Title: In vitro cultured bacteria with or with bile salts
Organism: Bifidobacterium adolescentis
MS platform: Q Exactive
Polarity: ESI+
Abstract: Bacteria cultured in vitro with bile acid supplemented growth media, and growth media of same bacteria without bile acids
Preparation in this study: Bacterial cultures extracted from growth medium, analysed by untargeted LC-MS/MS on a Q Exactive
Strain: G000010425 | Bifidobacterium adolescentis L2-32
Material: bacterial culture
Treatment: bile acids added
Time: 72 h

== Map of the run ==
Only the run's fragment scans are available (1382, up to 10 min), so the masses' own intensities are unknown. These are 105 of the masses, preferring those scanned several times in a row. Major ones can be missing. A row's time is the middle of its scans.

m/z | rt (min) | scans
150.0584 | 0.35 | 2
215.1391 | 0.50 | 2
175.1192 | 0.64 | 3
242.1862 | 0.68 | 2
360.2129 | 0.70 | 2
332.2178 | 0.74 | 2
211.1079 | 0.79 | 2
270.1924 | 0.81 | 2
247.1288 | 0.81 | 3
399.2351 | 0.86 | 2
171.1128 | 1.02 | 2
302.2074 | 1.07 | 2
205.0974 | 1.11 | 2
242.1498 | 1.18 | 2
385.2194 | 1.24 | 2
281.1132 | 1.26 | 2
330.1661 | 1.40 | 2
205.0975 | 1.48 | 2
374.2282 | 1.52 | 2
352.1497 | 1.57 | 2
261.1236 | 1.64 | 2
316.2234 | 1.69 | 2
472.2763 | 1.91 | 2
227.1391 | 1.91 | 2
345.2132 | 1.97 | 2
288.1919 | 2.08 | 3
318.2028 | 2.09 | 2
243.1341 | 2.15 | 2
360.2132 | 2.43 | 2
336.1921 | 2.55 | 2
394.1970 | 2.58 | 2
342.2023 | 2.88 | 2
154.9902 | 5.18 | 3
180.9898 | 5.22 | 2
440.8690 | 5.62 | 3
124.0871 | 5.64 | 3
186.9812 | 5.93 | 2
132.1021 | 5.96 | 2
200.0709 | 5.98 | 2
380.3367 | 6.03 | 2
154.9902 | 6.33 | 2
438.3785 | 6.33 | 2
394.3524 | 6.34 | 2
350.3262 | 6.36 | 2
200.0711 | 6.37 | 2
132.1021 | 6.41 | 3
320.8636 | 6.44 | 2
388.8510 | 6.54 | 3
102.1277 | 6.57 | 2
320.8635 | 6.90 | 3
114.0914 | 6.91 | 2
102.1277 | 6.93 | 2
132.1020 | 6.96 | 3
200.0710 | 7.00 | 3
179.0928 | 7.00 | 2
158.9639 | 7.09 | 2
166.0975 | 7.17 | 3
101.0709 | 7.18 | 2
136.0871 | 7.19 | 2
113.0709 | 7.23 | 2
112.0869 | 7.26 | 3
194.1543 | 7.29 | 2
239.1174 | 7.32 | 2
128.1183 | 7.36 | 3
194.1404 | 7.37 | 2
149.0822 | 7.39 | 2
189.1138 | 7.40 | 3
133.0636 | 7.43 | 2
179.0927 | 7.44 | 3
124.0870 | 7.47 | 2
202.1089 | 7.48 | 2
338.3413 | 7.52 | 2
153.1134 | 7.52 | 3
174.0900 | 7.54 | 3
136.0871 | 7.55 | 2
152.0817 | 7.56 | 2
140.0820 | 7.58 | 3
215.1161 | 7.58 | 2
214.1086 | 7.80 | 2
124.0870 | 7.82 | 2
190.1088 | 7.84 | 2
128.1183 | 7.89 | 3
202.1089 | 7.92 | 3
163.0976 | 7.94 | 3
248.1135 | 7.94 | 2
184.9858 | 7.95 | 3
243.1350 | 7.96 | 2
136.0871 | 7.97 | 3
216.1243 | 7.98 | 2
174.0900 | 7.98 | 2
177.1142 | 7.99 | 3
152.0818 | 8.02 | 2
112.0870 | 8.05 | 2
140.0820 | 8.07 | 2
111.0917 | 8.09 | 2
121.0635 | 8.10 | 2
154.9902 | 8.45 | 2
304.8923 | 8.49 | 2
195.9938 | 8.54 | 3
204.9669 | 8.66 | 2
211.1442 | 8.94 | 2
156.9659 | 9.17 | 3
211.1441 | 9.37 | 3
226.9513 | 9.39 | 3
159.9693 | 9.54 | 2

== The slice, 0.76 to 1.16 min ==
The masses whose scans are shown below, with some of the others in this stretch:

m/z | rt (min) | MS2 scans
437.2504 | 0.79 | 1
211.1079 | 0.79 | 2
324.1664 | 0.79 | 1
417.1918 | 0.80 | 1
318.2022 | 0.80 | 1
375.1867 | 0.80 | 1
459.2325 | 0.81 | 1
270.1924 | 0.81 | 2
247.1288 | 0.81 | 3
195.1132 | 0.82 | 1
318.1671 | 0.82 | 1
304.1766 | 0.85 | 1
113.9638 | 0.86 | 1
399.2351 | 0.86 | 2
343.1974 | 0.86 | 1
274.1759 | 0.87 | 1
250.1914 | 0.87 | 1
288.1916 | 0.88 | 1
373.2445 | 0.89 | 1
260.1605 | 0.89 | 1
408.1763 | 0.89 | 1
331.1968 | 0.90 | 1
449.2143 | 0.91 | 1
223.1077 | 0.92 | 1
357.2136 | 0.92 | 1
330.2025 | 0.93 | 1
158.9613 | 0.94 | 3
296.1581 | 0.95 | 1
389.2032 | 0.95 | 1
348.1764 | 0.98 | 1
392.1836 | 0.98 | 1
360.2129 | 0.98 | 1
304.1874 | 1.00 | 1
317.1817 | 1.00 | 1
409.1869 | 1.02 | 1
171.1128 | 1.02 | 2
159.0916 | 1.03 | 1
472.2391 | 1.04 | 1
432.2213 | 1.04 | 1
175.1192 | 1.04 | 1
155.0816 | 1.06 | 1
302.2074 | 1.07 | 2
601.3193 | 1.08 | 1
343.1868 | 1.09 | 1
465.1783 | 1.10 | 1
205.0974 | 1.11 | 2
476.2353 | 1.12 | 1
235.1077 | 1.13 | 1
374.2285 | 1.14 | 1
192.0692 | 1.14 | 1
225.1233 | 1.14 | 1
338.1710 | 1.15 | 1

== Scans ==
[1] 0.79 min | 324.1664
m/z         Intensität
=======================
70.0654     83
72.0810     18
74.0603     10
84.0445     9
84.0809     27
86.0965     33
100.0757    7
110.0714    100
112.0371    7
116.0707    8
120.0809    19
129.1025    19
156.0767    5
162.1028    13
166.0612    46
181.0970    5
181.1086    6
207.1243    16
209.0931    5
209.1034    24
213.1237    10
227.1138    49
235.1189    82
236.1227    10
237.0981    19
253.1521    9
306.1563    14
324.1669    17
Tentatively CC(NC(=O)C(Cc1cnc[nH]1)NC(=O)C1CCCN1)C(=O)O or a related isomer (C14H21N5O4, [M+H]+).
Fragment ions: 70.0654 = C4H8N+ | 72.0810 = C4H10N+ | 74.0603 = C3H8NO+ | 84.0445 = C4H6NO+ | 84.0809 = C5H10N+ | 86.0965 = C5H12N+ | 100.0757 = C5H10NO+ | 110.0714 = C5H8N3+ | 116.0707 = C5H10NO2+ | 120.0809 = C8H10N+ | 129.1025 = C6H13N2O+ | 156.0767 = C6H10N3O2+ | 162.1028 = C9H12N3+ | 166.0612 = C7H8N3O2+ | 181.0970 = C9H13N2O2+ | 181.1086 = C8H13N4O+ | 207.1243 = C10H15N4O+ | 209.0931 = C10H13N2O3+ | 209.1034 = C9H13N4O2+ | 213.1237 = C10H17N2O3+ | 227.1138 = C9H15N4O3+ loss of C5H7NO | 235.1189 = C11H15N4O2+ loss of C3H7NO2 | 237.0981 = C10H13N4O3+ loss of C4H9NO | 306.1563 = C14H20N5O3+ loss of H2O | 324.1669 = C14H22N5O4+ (precursor)
Structure candidates for C14H21N5O4 [M+H]+, most likely first: CC(NC(=O)C(Cc1cnc[nH]1)NC(=O)C1CCCN1)C(=O)O (0.44) | something else (0.56)

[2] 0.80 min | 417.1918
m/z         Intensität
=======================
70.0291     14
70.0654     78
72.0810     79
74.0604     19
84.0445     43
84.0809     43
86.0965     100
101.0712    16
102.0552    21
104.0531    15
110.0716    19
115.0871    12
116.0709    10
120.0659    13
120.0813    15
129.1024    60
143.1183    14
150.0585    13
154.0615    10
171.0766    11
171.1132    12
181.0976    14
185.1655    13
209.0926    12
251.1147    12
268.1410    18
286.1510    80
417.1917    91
Low-mass fragments fit 171.0766 C7H11N2O3+, 143.1183 C7H15N2O+, 129.1024 C6H13N2O+, 120.0813 C8H10N+, 120.0659 C4H10NO3+, 116.0709 C5H10NO2+, 115.0871 C5H11N2O+, 102.0552 C4H8NO2+, 101.0712 C4H9N2O+, 86.0965 C5H12N+, 84.0809 C5H10N+, 84.0445 C4H6NO+, 74.0604 C3H8NO+, 72.0810 C4H10N+, 70.0654 C4H8N+, 70.0291 C3H4NO+. Often a marker: 86.0965 (leucine or isoleucine immonium), 84.0809 (lysine or pipecolate immonium), 84.0445 (glutamate or glutamine fragment); isomers are possible. Tentative formulas, best first: C16H29N6O5S+ 0.15. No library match.

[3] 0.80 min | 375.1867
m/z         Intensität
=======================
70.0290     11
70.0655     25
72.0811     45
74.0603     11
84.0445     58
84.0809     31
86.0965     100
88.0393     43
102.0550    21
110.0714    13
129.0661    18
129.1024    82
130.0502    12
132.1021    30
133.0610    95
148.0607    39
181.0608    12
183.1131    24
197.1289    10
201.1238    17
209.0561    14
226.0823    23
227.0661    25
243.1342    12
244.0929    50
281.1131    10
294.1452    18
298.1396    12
Tentatively Leu-Asp-Gln, CC(C)CC(N)C(=O)NC(CC(=O)O)C(=O)NC(CCC(N)=O)C(=O)O or a related isomer (C15H26N4O7, [M+H]+).
Fragment ions: 70.0290 = C3H4NO+ | 70.0655 = C4H8N+ | 72.0811 = C4H10N+ | 74.0603 = C3H8NO+ | 84.0445 = C4H6NO+ | 84.0809 = C5H10N+ | 86.0965 = C5H12N+ | 88.0393 = C3H6NO2+ | 102.0550 = C4H8NO2+ | 110.0714 = C5H8N3+ | 129.0661 = C5H9N2O2+ | 129.1024 = C6H13N2O+ | 130.0502 = C5H8NO3+ | 132.1021 = C6H14NO2+ | 133.0610 = C4H9N2O3+ | 148.0607 = C5H10NO4+ | 181.0608 = C8H9N2O3+ | 183.1131 = C9H15N2O2+ | 197.1289 = C10H17N2O2+ | 201.1238 = C9H17N2O3+ | 226.0823 = C9H12N3O4+ | 227.0661 = C9H11N2O5+ | 243.1342 = C11H19N2O4+ | 244.0929 = C9H14N3O5+ | 281.1131 = C13H17N2O5+ | 294.1452 = C14H20N3O4+ | 298.1396 = C13H20N3O5+ loss of C2H7NO2

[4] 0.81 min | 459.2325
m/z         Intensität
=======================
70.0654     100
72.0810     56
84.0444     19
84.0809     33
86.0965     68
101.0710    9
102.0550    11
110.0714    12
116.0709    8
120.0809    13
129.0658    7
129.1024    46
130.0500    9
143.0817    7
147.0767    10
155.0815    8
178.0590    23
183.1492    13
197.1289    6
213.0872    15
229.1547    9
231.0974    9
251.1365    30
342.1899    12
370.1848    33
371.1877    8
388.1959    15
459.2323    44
C20H32N6NaO5+; most likely C20H32N6O5 as [M+Na]+. No structure assigned. Likely class: Polypeptides. This ion alone may not settle the call.
Fragment ions: 70.0654 = C4H8N+ | 72.0810 = C4H10N+ | 84.0444 = C4H6NO+ | 84.0809 = C5H10N+ | 86.0965 = C5H12N+ | 101.0710 = C4H9N2O+ | 102.0550 = C4H8NO2+ | 110.0714 = C5H8N3+ | 116.0709 = C5H10NO2+ | 120.0809 = C8H10N+ | 129.0658 = C5H9N2O2+ | 129.1024 = C6H13N2O+ | 130.0500 = C5H8NO3+ | 143.0817 = C6H11N2O2+ | 147.0767 = C5H11N2O3+ | 155.0815 = C7H11N2O2+ | 178.0590 = C6H9N3NaO2+ | 183.1492 = C10H19N2O+ | 197.1289 = C10H17N2O2+ | 229.1547 = C11H21N2O3+ | 342.1899 = C16H25N5NaO2+ | 370.1848 = C17H25N5NaO3+ loss of C3H7NO2 | 388.1959 = C17H27N5NaO4+ loss of C3H5NO | 459.2323 = C20H32N6NaO5+ (precursor)

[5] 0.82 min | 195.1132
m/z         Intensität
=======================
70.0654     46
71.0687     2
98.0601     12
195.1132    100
Tentatively O=C1C2CCCN2C(=O)C2CCCN12 or a related isomer (C10H14N2O2, [M+H]+).
Fragment ions: 70.0654 = C4H8N+ | 98.0601 = C5H8NO+ loss of C5H7NO | 195.1132 = C10H15N2O2+ (precursor)

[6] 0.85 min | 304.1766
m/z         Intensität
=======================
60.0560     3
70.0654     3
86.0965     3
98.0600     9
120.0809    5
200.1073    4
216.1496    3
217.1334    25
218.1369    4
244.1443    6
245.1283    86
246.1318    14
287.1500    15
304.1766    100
[M+H]+ of C15H21N5O2; probably N=C(N)NCCCC1NC(=O)C(Cc2ccccc2)NC1=O or a near isomer. Likely class: Carboxylic acids and derivatives.
Fragment ions: 98.0600 = C5H8NO+ | 120.0809 = C8H10N+ | 200.1073 = C13H14NO+ | 217.1334 = C13H17N2O+ loss of C2H5N3O | 244.1443 = C14H18N3O+ loss of CH4N2O | 245.1283 = C14H17N2O2+ loss of CH5N3 | 287.1500 = C15H19N4O2+ loss of NH3 | 304.1766 = C15H22N5O2+ (precursor)

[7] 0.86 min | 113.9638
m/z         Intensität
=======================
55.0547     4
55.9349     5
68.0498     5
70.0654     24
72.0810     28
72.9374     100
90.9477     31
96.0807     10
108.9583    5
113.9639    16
Reads as iron adduct ion (FeC2H4NO+). This scan alone may not settle the call.

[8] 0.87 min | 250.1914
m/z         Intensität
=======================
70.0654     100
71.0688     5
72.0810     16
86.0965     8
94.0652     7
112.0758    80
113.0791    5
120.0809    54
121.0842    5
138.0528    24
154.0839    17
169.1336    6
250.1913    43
C14H24N3O+; most likely C14H23N3O as [M+H]+. No structure assigned.
Fragment ions: 70.0654 = C4H8N+ | 72.0810 = C4H10N+ | 86.0965 = C5H12N+ | 94.0652 = C6H8N+ | 112.0758 = C6H10NO+ | 120.0809 = C8H10N+ | 169.1336 = C9H17N2O+ loss of C5H7N | 250.1913 = C14H24N3O+ (precursor)

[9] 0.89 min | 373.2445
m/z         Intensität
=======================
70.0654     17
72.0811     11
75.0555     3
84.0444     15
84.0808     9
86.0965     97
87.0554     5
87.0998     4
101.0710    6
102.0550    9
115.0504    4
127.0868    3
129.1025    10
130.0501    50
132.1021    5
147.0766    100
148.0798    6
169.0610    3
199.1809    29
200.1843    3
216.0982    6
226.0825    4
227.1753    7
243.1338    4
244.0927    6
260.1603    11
Tentatively Ile-Ile-Gln, CCC(C)C(N)C(=O)NC(C(=O)NC(CCC(N)=O)C(=O)O)C(C)CC or a related isomer (C17H32N4O5, [M+H]+).
Fragment ions: 70.0654 = C4H8N+ | 72.0811 = C4H10N+ | 84.0444 = C4H6NO+ | 84.0808 = C5H10N+ | 86.0965 = C5H12N+ | 87.0554 = C3H7N2O+ | 101.0710 = C4H9N2O+ | 102.0550 = C4H8NO2+ | 129.1025 = C6H13N2O+ | 130.0501 = C5H8NO3+ | 132.1021 = C6H14NO2+ | 147.0766 = C5H11N2O3+ | 199.1809 = C11H23N2O+ | 216.0982 = C8H14N3O4+ | 227.1753 = C12H23N2O2+ | 244.0927 = C9H14N3O5+ | 260.1603 = C11H22N3O4+
Structure candidates for C17H32N4O5 [M+H]+, most likely first: Ile-Ile-Gln, CCC(C)C(N)C(=O)NC(C(=O)NC(CCC(N)=O)C(=O)O)C(C)CC (0.12) | Ile-Leu-Gln, CCC(C)C(N)C(=O)NC(CC(C)C)C(=O)NC(CCC(N)=O)C(=O)O (0.04) | Leu-Leu-Gln, CC(C)CC(N)C(=O)NC(CC(C)C)C(=O)NC(CCC(N)=O)C(=O)O (0.03) | something else (0.81)

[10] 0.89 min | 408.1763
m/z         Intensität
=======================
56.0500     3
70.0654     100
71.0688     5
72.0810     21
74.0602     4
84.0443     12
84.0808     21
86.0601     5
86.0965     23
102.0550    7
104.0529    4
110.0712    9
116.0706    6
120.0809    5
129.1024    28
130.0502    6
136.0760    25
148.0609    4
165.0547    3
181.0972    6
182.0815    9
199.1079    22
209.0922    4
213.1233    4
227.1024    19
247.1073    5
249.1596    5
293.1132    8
C19H26N3O7+; most likely C19H25N3O7 as [M+H]+. No structure assigned.
Fragment ions: 70.0654 = C4H8N+ | 72.0810 = C4H10N+ | 74.0602 = C3H8NO+ | 84.0443 = C4H6NO+ | 84.0808 = C5H10N+ | 86.0601 = C4H8NO+ | 86.0965 = C5H12N+ | 102.0550 = C4H8NO2+ | 110.0712 = C5H8N3+ | 116.0706 = C5H10NO2+ | 120.0809 = C8H10N+ | 129.1024 = C6H13N2O+ | 130.0502 = C5H8NO3+ | 136.0760 = C8H10NO+ | 181.0972 = C9H13N2O2+ | 182.0815 = C9H12NO3+ | 199.1079 = C9H15N2O3+ | 213.1233 = C10H17N2O3+ | 227.1024 = C10H15N2O4+ | 247.1073 = C13H15N2O3+ | 249.1596 = C14H21N2O2+ | 293.1132 = C14H17N2O5+
Structure candidates for C19H25N3O7 [M+H]+, most likely first: Glu-Tyr-Pro, NC(CCC(=O)O)C(=O)NC(Cc1ccc(O)cc1)C(=O)N1CCCC1C(=O)O (0.13) | Pro-Glu-Tyr, O=C(O)CCC(NC(=O)C1CCCN1)C(=O)NC(Cc1ccc(O)cc1)C(=O)O (0.04) | something else (0.83)

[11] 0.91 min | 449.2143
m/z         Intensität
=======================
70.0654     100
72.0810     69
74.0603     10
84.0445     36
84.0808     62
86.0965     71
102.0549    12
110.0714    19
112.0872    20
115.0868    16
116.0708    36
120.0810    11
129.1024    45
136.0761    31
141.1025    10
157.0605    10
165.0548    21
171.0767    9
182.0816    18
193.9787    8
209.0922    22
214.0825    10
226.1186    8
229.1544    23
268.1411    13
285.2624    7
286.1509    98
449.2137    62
Low-mass fragments fit 171.0767 C7H11N2O3+, 157.0605 C6H9N2O3+, 141.1025 C7H13N2O+, 136.0761 C8H10NO+, 120.0810 C8H10N+, 116.0708 C5H10NO2+, 115.0868 C5H11N2O+, 102.0549 C4H8NO2+, 86.0965 C5H12N+, 84.0808 C5H10N+, 84.0445 C4H6NO+, 74.0603 C3H8NO+, 72.0810 C4H10N+, 70.0654 C4H8N+. Often a marker: 136.0761 (tyrosine immonium), 86.0965 (leucine or isoleucine immonium), 84.0808 (lysine or pipecolate immonium); isomers are possible. Tentative formulas, best first: C20H29N6O6+ 0.22. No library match.

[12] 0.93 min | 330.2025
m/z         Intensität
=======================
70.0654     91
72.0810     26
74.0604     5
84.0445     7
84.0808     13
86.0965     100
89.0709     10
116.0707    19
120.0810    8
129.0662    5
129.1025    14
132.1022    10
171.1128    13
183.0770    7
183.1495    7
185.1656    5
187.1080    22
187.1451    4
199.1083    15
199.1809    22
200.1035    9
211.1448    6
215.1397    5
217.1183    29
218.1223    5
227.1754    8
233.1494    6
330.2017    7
Tentatively Ile-Thr-Pro, CCC(C)C(N)C(=O)NC(C(=O)N1CCCC1C(=O)O)C(C)O or a related isomer (C15H27N3O5, [M+H]+). Likely class: Carboxylic acids and derivatives.
Fragment ions: 70.0654 = C4H8N+ | 72.0810 = C4H10N+ | 74.0604 = C3H8NO+ | 84.0445 = C4H6NO+ | 84.0808 = C5H10N+ | 86.0965 = C5H12N+ | 89.0709 = C3H9N2O+ | 116.0707 = C5H10NO2+ | 120.0810 = C8H10N+ | 129.0662 = C5H9N2O2+ | 129.1025 = C6H13N2O+ | 132.1022 = C6H14NO2+ | 171.1128 = C8H15N2O2+ | 183.0770 = C8H11N2O3+ | 183.1495 = C10H19N2O+ | 185.1656 = C10H21N2O+ | 187.1080 = C8H15N2O3+ | 187.1451 = C9H19N2O2+ | 199.1083 = C9H15N2O3+ | 199.1809 = C11H23N2O+ | 200.1035 = C8H14N3O3+ | 211.1448 = C11H19N2O2+ | 215.1397 = C10H19N2O3+ | 217.1183 = C9H17N2O4+ | 227.1754 = C12H23N2O2+ | 233.1494 = C10H21N2O4+ loss of C5H7NO | 330.2017 = C15H28N3O5+ (precursor)
Structure candidates for C15H27N3O5 [M+H]+, most likely first: Ile-Thr-Pro, CCC(C)C(N)C(=O)NC(C(=O)N1CCCC1C(=O)O)C(C)O (0.09) | Leu-Thr-Pro, CC(C)CC(N)C(=O)NC(C(=O)N1CCCC1C(=O)O)C(C)O (0.07) | something else (0.84)

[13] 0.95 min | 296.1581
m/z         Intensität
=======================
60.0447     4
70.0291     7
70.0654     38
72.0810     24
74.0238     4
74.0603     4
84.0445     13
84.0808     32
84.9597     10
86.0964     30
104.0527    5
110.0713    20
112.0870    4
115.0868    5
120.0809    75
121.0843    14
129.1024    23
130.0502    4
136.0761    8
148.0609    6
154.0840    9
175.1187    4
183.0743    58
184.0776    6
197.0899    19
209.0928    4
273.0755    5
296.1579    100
C12H23N3NaO4+; most likely C12H23N3O4 as [M+Na]+. No structure assigned.
Fragment ions: 60.0447 = C2H6NO+ | 70.0291 = C3H4NO+ | 70.0654 = C4H8N+ | 72.0810 = C4H10N+ | 74.0238 = C2H4NO2+ | 74.0603 = C3H8NO+ | 84.0445 = C4H6NO+ | 84.0808 = C5H10N+ | 86.0964 = C5H12N+ | 110.0713 = C5H8N3+ | 112.0870 = C5H10N3+ | 115.0868 = C5H11N2O+ | 120.0809 = C8H10N+ | 129.1024 = C6H13N2O+ | 130.0502 = C5H8NO3+ | 136.0761 = C8H10NO+ | 148.0609 = C5H10NO4+ | 154.0840 = C6H13NNaO2+ | 183.0743 = C6H12N2NaO3+ | 197.0899 = C7H14N2NaO3+ loss of C5H9NO | 209.0928 = C10H13N2O3+ | 296.1579 = C12H23N3NaO4+ (precursor)

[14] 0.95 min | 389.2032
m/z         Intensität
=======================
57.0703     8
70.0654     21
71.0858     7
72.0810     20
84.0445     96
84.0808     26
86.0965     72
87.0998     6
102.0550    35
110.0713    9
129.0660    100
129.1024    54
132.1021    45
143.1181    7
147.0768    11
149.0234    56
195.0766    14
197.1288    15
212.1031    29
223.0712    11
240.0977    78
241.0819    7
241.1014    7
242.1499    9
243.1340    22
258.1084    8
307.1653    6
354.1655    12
C16H29N4O7+; most likely C16H28N4O7 as [M+H]+. No structure assigned.
Fragment ions: 57.0703 = C4H9+ | 70.0654 = C4H8N+ | 71.0858 = C5H11+ | 72.0810 = C4H10N+ | 84.0445 = C4H6NO+ | 84.0808 = C5H10N+ | 86.0965 = C5H12N+ | 102.0550 = C4H8NO2+ | 110.0713 = C5H8N3+ | 129.0660 = C5H9N2O2+ | 129.1024 = C6H13N2O+ | 132.1021 = C6H14NO2+ | 143.1181 = C7H15N2O+ | 147.0768 = C5H11N2O3+ | 149.0234 = C8H5O3+ | 195.0766 = C9H11N2O3+ | 197.1288 = C10H17N2O2+ | 212.1031 = C9H14N3O3+ | 240.0977 = C10H14N3O4+ | 241.0819 = C10H13N2O5+ | 242.1499 = C11H20N3O3+ | 243.1340 = C11H19N2O4+ | 258.1084 = C10H16N3O5+ | 354.1655 = C16H24N3O6+ loss of H2O + NH3
Structure candidates for C16H28N4O7 [M+H]+, most likely first: Gln-Glu-Ile, CCC(C)C(NC(=O)C(CCC(=O)O)NC(=O)C(N)CCC(N)=O)C(=O)O (0.07) | Gln-Glu-Leu, CC(C)CC(NC(=O)C(CCC(=O)O)NC(=O)C(N)CCC(N)=O)C(=O)O (0.06) | Glu-Gln-Leu, CC(C)CC(NC(=O)C(CCC(N)=O)NC(=O)C(N)CCC(=O)O)C(=O)O (0.03) | something else (0.84)

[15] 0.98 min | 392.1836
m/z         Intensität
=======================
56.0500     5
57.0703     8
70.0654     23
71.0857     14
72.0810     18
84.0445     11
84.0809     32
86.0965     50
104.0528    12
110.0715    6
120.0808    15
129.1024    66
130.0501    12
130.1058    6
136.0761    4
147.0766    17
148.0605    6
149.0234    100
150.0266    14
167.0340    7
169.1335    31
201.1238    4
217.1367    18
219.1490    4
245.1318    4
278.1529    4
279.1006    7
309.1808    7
Tentatively Leu-Met-Glu, CSCCC(NC(=O)C(N)CC(C)C)C(=O)NC(CCC(=O)O)C(=O)O or a related isomer (C16H29N3O6S, [M+H]+).
Fragment ions: 56.0500 = C3H6N+ | 57.0703 = C4H9+ | 70.0654 = C4H8N+ | 71.0857 = C5H11+ | 72.0810 = C4H10N+ | 84.0445 = C4H6NO+ | 84.0809 = C5H10N+ | 86.0965 = C5H12N+ | 104.0528 = C4H10NS+ | 110.0715 = C5H8N3+ | 120.0808 = C8H10N+ | 129.1024 = C6H13N2O+ | 130.0501 = C5H8NO3+ | 136.0761 = C8H10NO+ | 147.0766 = C5H11N2O3+ | 148.0605 = C5H10NO4+ | 149.0234 = C8H5O3+ | 167.0340 = C8H7O4+ | 169.1335 = C9H17N2O+ | 201.1238 = C9H17N2O3+ | 217.1367 = C10H21N2OS+ | 219.1490 = C13H19N2O+ | 245.1318 = C11H21N2O2S+ | 278.1529 = C11H24N3O3S+ | 279.1006 = C10H19N2O5S+ | 309.1808 = C16H25N2O4+
Structure candidates for C16H29N3O6S [M+H]+, most likely first: Leu-Met-Glu, CSCCC(NC(=O)C(N)CC(C)C)C(=O)NC(CCC(=O)O)C(=O)O (0.14) | something else (0.86)

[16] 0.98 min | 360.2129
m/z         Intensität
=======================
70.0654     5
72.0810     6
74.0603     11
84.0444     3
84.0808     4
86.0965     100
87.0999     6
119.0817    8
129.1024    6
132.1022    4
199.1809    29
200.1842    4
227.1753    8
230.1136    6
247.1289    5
C16H30N3O6+; most likely C16H29N3O6 as [M+H]+. No structure assigned.
Fragment ions: 70.0654 = C4H8N+ | 72.0810 = C4H10N+ | 74.0603 = C3H8NO+ | 86.0965 = C5H12N+ | 119.0817 = C4H11N2O2+ | 129.1024 = C6H13N2O+ | 199.1809 = C11H23N2O+ | 227.1753 = C12H23N2O2+ | 230.1136 = C9H16N3O4+ | 247.1289 = C10H19N2O5+
Structure candidates for C16H29N3O6 [M+H]+, most likely first: Ile-Ile-Asp, CCC(C)C(N)C(=O)NC(C(=O)NC(CC(=O)O)C(=O)O)C(C)CC (0.11) | Ile-Leu-Asp, CCC(C)C(N)C(=O)NC(CC(C)C)C(=O)NC(CC(=O)O)C(=O)O (0.09) | Leu-Ile-Asp, CCC(C)C(NC(=O)C(N)CC(C)C)C(=O)NC(CC(=O)O)C(=O)O (0.08) | Leu-Leu-Asp, CC(C)CC(N)C(=O)NC(CC(C)C)C(=O)NC(CC(=O)O)C(=O)O (0.06) | something else (0.66)

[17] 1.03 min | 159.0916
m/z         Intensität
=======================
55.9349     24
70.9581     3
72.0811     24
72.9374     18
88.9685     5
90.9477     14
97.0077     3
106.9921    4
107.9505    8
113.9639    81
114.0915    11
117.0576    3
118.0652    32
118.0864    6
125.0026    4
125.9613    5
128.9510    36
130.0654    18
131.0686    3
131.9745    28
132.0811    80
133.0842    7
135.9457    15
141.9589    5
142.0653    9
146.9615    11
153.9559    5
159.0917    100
Composition C10H11N2+; not identified further.

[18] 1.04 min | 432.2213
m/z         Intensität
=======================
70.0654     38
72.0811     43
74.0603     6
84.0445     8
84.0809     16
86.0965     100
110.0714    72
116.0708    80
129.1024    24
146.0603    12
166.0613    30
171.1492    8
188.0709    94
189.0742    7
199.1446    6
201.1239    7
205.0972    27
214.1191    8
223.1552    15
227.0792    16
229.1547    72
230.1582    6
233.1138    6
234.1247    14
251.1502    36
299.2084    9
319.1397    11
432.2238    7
Ion formula probably C19H31N5NaO5+. This ion alone may not settle the call.
Fragment ions: 70.0654 = C4H8N+ | 72.0811 = C4H10N+ | 74.0603 = C3H8NO+ | 84.0445 = C4H6NO+ | 84.0809 = C5H10N+ | 86.0965 = C5H12N+ | 110.0714 = C5H8N3+ | 116.0708 = C5H10NO2+ | 129.1024 = C6H13N2O+ | 146.0603 = C9H8NO+ | 166.0613 = C7H8N3O2+ | 171.1492 = C9H19N2O+ | 188.0709 = C11H10NO2+ | 199.1446 = C10H19N2O2+ | 201.1239 = C9H17N2O3+ | 205.0972 = C11H13N2O2+ | 214.1191 = C9H16N3O3+ | 227.0792 = C11H12N2NaO2+ | 229.1547 = C11H21N2O3+ | 251.1502 = C12H19N4O2+ | 432.2238 = C19H31N5NaO5+ (precursor)

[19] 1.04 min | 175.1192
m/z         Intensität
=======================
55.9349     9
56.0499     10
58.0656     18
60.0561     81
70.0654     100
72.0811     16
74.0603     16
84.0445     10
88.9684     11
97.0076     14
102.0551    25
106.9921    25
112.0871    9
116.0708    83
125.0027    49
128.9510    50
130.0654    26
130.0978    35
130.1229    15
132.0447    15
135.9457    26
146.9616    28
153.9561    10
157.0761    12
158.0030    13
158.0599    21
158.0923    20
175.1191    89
Tentatively Arginine, NC(N)=NCCCC(N)C(=O)O or a related isomer (C6H14N4O2, [M+H]+). Likely class: Carboxylic acids and derivatives.
Fragment ions: 56.0499 = C3H6N+ | 58.0656 = C3H8N+ | 70.0654 = C4H8N+ | 72.0811 = C4H10N+ | 74.0603 = C3H8NO+ | 84.0445 = C4H6NO+ loss of C2H9N3O | 102.0551 = C4H8NO2+ loss of C2H7N3 | 112.0871 = C5H10N3+ loss of CH5NO2 | 116.0708 = C5H10NO2+ loss of CH5N3 | 130.0978 = C5H12N3O+ loss of CH3NO | 158.0923 = C6H12N3O2+ loss of NH3 | 175.1191 = C6H15N4O2+ (precursor)
Structure candidates for C6H14N4O2 [M+H]+, most likely first: Arginine, NC(N)=NCCCC(N)C(=O)O (0.45) | something else (0.55)

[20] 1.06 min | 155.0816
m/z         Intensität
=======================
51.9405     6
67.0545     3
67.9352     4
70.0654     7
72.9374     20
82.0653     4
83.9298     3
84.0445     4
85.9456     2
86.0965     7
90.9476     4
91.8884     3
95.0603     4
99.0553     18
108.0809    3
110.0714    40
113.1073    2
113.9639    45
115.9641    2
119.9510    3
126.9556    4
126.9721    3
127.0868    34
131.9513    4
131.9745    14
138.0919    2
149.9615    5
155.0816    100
Ion formula probably C7H11N2O2+. May be an in-source fragment.

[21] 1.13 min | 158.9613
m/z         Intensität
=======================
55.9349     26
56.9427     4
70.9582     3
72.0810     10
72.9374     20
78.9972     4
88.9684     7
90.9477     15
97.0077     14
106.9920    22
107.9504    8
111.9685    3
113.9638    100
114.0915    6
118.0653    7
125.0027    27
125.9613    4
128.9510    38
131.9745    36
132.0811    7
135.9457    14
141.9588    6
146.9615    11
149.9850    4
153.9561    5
Likely salt cluster ion.

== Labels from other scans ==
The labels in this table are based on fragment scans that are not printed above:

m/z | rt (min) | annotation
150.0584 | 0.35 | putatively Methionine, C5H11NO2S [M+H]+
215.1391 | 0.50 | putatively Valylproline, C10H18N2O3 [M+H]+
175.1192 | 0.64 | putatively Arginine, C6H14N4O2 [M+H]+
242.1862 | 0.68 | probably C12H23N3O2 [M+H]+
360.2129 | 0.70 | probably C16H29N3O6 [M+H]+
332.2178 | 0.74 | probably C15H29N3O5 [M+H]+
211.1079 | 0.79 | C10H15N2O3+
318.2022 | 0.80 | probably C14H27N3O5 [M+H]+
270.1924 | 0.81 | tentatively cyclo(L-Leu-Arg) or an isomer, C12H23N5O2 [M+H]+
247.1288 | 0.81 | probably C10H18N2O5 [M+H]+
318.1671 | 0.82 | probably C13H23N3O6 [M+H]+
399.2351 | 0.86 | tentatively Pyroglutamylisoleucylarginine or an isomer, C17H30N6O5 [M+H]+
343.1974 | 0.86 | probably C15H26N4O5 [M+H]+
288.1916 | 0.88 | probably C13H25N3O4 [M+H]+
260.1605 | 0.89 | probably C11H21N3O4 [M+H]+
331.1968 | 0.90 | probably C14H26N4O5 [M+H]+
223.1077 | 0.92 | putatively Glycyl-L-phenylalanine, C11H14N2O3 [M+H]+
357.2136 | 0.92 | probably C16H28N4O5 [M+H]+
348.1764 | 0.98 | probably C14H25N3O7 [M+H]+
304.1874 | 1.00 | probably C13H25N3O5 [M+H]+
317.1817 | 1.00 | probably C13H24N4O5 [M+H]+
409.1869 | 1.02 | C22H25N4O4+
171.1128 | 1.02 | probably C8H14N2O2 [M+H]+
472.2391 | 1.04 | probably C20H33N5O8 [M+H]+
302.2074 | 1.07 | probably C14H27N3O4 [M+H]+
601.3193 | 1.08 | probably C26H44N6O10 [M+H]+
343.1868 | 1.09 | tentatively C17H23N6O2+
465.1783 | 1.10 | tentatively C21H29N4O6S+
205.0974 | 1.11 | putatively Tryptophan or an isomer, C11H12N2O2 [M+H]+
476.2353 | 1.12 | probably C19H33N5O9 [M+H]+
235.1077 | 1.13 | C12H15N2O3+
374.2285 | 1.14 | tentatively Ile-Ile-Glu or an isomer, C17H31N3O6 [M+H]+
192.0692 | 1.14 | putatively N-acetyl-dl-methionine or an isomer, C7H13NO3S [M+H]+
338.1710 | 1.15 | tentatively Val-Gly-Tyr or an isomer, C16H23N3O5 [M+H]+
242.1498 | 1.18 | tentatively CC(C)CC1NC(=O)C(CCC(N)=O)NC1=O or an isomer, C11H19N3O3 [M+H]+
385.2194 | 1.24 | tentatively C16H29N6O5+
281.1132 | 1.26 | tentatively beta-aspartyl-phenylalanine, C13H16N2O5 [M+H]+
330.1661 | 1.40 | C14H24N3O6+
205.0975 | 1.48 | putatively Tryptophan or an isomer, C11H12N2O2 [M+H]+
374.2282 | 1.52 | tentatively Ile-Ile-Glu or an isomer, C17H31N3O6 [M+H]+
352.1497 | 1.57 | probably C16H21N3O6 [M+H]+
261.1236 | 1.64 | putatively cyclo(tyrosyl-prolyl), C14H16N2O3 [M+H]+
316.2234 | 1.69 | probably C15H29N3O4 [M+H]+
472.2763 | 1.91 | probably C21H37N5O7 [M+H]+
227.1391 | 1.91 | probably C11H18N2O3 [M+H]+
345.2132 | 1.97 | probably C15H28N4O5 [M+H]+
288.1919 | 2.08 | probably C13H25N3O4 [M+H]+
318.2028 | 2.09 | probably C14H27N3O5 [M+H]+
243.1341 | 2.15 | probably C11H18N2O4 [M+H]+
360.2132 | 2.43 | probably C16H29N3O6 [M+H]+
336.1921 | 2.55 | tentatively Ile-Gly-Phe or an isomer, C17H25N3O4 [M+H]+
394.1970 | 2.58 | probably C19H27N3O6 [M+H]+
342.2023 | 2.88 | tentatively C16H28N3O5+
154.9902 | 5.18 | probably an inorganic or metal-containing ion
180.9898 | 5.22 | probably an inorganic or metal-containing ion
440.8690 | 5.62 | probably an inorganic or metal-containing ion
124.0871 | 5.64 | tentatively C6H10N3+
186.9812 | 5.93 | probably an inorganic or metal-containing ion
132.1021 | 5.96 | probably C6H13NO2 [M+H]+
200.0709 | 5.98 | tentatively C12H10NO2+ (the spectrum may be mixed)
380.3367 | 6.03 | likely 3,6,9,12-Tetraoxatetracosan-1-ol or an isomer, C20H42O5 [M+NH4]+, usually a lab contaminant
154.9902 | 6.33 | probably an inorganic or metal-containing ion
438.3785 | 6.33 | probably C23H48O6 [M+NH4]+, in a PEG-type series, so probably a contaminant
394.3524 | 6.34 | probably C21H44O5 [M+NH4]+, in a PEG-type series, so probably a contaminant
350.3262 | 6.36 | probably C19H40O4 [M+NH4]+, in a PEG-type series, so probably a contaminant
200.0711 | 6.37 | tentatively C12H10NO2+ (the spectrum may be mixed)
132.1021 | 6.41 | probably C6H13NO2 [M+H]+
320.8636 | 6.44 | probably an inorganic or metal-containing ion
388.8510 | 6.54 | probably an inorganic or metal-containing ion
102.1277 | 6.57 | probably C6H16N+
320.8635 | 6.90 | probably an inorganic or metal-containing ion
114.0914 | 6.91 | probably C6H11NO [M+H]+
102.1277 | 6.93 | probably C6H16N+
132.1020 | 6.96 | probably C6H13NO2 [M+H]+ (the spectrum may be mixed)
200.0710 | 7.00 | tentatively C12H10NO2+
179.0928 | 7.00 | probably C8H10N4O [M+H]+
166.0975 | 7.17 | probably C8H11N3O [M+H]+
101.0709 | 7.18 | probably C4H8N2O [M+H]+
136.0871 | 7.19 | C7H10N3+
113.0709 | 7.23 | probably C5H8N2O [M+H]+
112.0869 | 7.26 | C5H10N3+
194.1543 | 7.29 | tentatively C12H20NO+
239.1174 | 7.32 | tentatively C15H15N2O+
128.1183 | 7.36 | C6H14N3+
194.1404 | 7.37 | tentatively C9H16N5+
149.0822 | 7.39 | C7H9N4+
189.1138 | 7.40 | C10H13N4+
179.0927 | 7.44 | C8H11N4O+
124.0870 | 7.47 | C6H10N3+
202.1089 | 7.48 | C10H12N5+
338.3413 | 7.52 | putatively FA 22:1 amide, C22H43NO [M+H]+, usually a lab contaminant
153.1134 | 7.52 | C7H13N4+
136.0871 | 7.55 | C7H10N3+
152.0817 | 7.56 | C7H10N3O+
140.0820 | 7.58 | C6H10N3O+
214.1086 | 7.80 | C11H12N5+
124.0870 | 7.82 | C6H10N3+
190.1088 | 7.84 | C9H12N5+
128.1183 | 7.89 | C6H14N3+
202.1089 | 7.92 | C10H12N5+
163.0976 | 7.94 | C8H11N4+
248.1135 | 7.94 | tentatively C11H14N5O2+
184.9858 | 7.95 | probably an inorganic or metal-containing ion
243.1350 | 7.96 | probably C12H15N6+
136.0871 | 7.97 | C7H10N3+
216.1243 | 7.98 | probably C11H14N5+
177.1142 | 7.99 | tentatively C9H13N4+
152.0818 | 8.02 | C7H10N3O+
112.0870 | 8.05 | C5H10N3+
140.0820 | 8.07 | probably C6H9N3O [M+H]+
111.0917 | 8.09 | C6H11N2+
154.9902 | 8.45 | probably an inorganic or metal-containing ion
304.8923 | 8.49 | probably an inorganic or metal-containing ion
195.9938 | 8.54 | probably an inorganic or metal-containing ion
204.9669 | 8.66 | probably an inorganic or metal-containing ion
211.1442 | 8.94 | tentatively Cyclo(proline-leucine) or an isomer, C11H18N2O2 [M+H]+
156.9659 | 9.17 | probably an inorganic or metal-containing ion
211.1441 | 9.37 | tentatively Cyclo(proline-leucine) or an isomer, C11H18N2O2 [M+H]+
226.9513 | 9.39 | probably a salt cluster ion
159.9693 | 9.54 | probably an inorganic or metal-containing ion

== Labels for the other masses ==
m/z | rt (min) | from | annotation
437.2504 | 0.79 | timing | probably [M+H]+ of the molecule that gives 459.2325 (C20H32N6O5)
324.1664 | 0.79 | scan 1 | tentatively CC(NC(=O)C(Cc1cnc[nH]1)NC(=O)C1CCCN1)C(=O)O or an isomer, C14H21N5O4 [M+H]+
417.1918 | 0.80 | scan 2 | unknown
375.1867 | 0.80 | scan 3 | tentatively Leu-Asp-Gln or an isomer, C15H26N4O7 [M+H]+
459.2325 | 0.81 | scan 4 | probably C20H32N6O5 [M+Na]+
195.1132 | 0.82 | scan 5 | tentatively O=C1C2CCCN2C(=O)C2CCCN12 or an isomer, C10H14N2O2 [M+H]+
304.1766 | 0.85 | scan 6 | likely N=C(N)NCCCC1NC(=O)C(Cc2ccccc2)NC1=O or an isomer, C15H21N5O2 [M+H]+
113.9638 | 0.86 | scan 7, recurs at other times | probably an iron adduct ion (perhaps background, or a peak's tail)
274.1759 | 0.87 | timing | probably [M+H]+ of the molecule that gives 296.1581 (C12H23N3O4)
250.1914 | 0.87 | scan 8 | probably C14H23N3O [M+H]+
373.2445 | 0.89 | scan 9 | tentatively Ile-Ile-Gln or an isomer, C17H32N4O5 [M+H]+
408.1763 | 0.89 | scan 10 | probably C19H25N3O7 [M+H]+
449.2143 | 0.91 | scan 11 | unknown
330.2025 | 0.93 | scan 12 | tentatively Ile-Thr-Pro or an isomer, C15H27N3O5 [M+H]+
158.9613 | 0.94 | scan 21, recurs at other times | probably a salt cluster ion (perhaps background, or a peak's tail)
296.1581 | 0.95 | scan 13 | probably C12H23N3O4 [M+Na]+
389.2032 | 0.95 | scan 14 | probably C16H28N4O7 [M+H]+
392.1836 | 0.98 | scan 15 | tentatively Leu-Met-Glu or an isomer, C16H29N3O6S [M+H]+
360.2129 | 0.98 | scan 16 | probably C16H29N3O6 [M+H]+
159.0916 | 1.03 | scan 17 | probably C10H11N2+
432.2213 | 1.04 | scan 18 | tentatively C19H31N5NaO5+
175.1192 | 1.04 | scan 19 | tentatively Arginine or an isomer, C6H14N4O2 [M+H]+
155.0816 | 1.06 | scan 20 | tentatively C7H11N2O2+
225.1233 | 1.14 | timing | probably [M+H-NH3]+ of the molecule that gives 242.1498 (tentatively CC(C)CC1NC(=O)C(CCC(N)=O)NC1=O or an isomer)
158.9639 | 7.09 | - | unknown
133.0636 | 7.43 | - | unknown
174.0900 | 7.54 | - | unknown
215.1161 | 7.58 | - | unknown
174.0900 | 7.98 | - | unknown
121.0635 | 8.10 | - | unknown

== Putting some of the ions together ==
- At 0.81 min, 2 masses probably come from one molecule, C20H32N6O5: 459.2325 [M+Na]+ and 437.2504 [M+H]+.
- At 0.95 min, 2 masses probably come from one molecule, C12H23N3O4: 296.1581 [M+Na]+ and 274.1759 [M+H]+.
- At 1.18 min, 2 masses probably come from one molecule, tentatively CC(C)CC1NC(=O)C(CCC(N)=O)NC1=O or an isomer (C11H19N3O3): 242.1498 [M+H]+ and 225.1233 [M+H-NH3]+.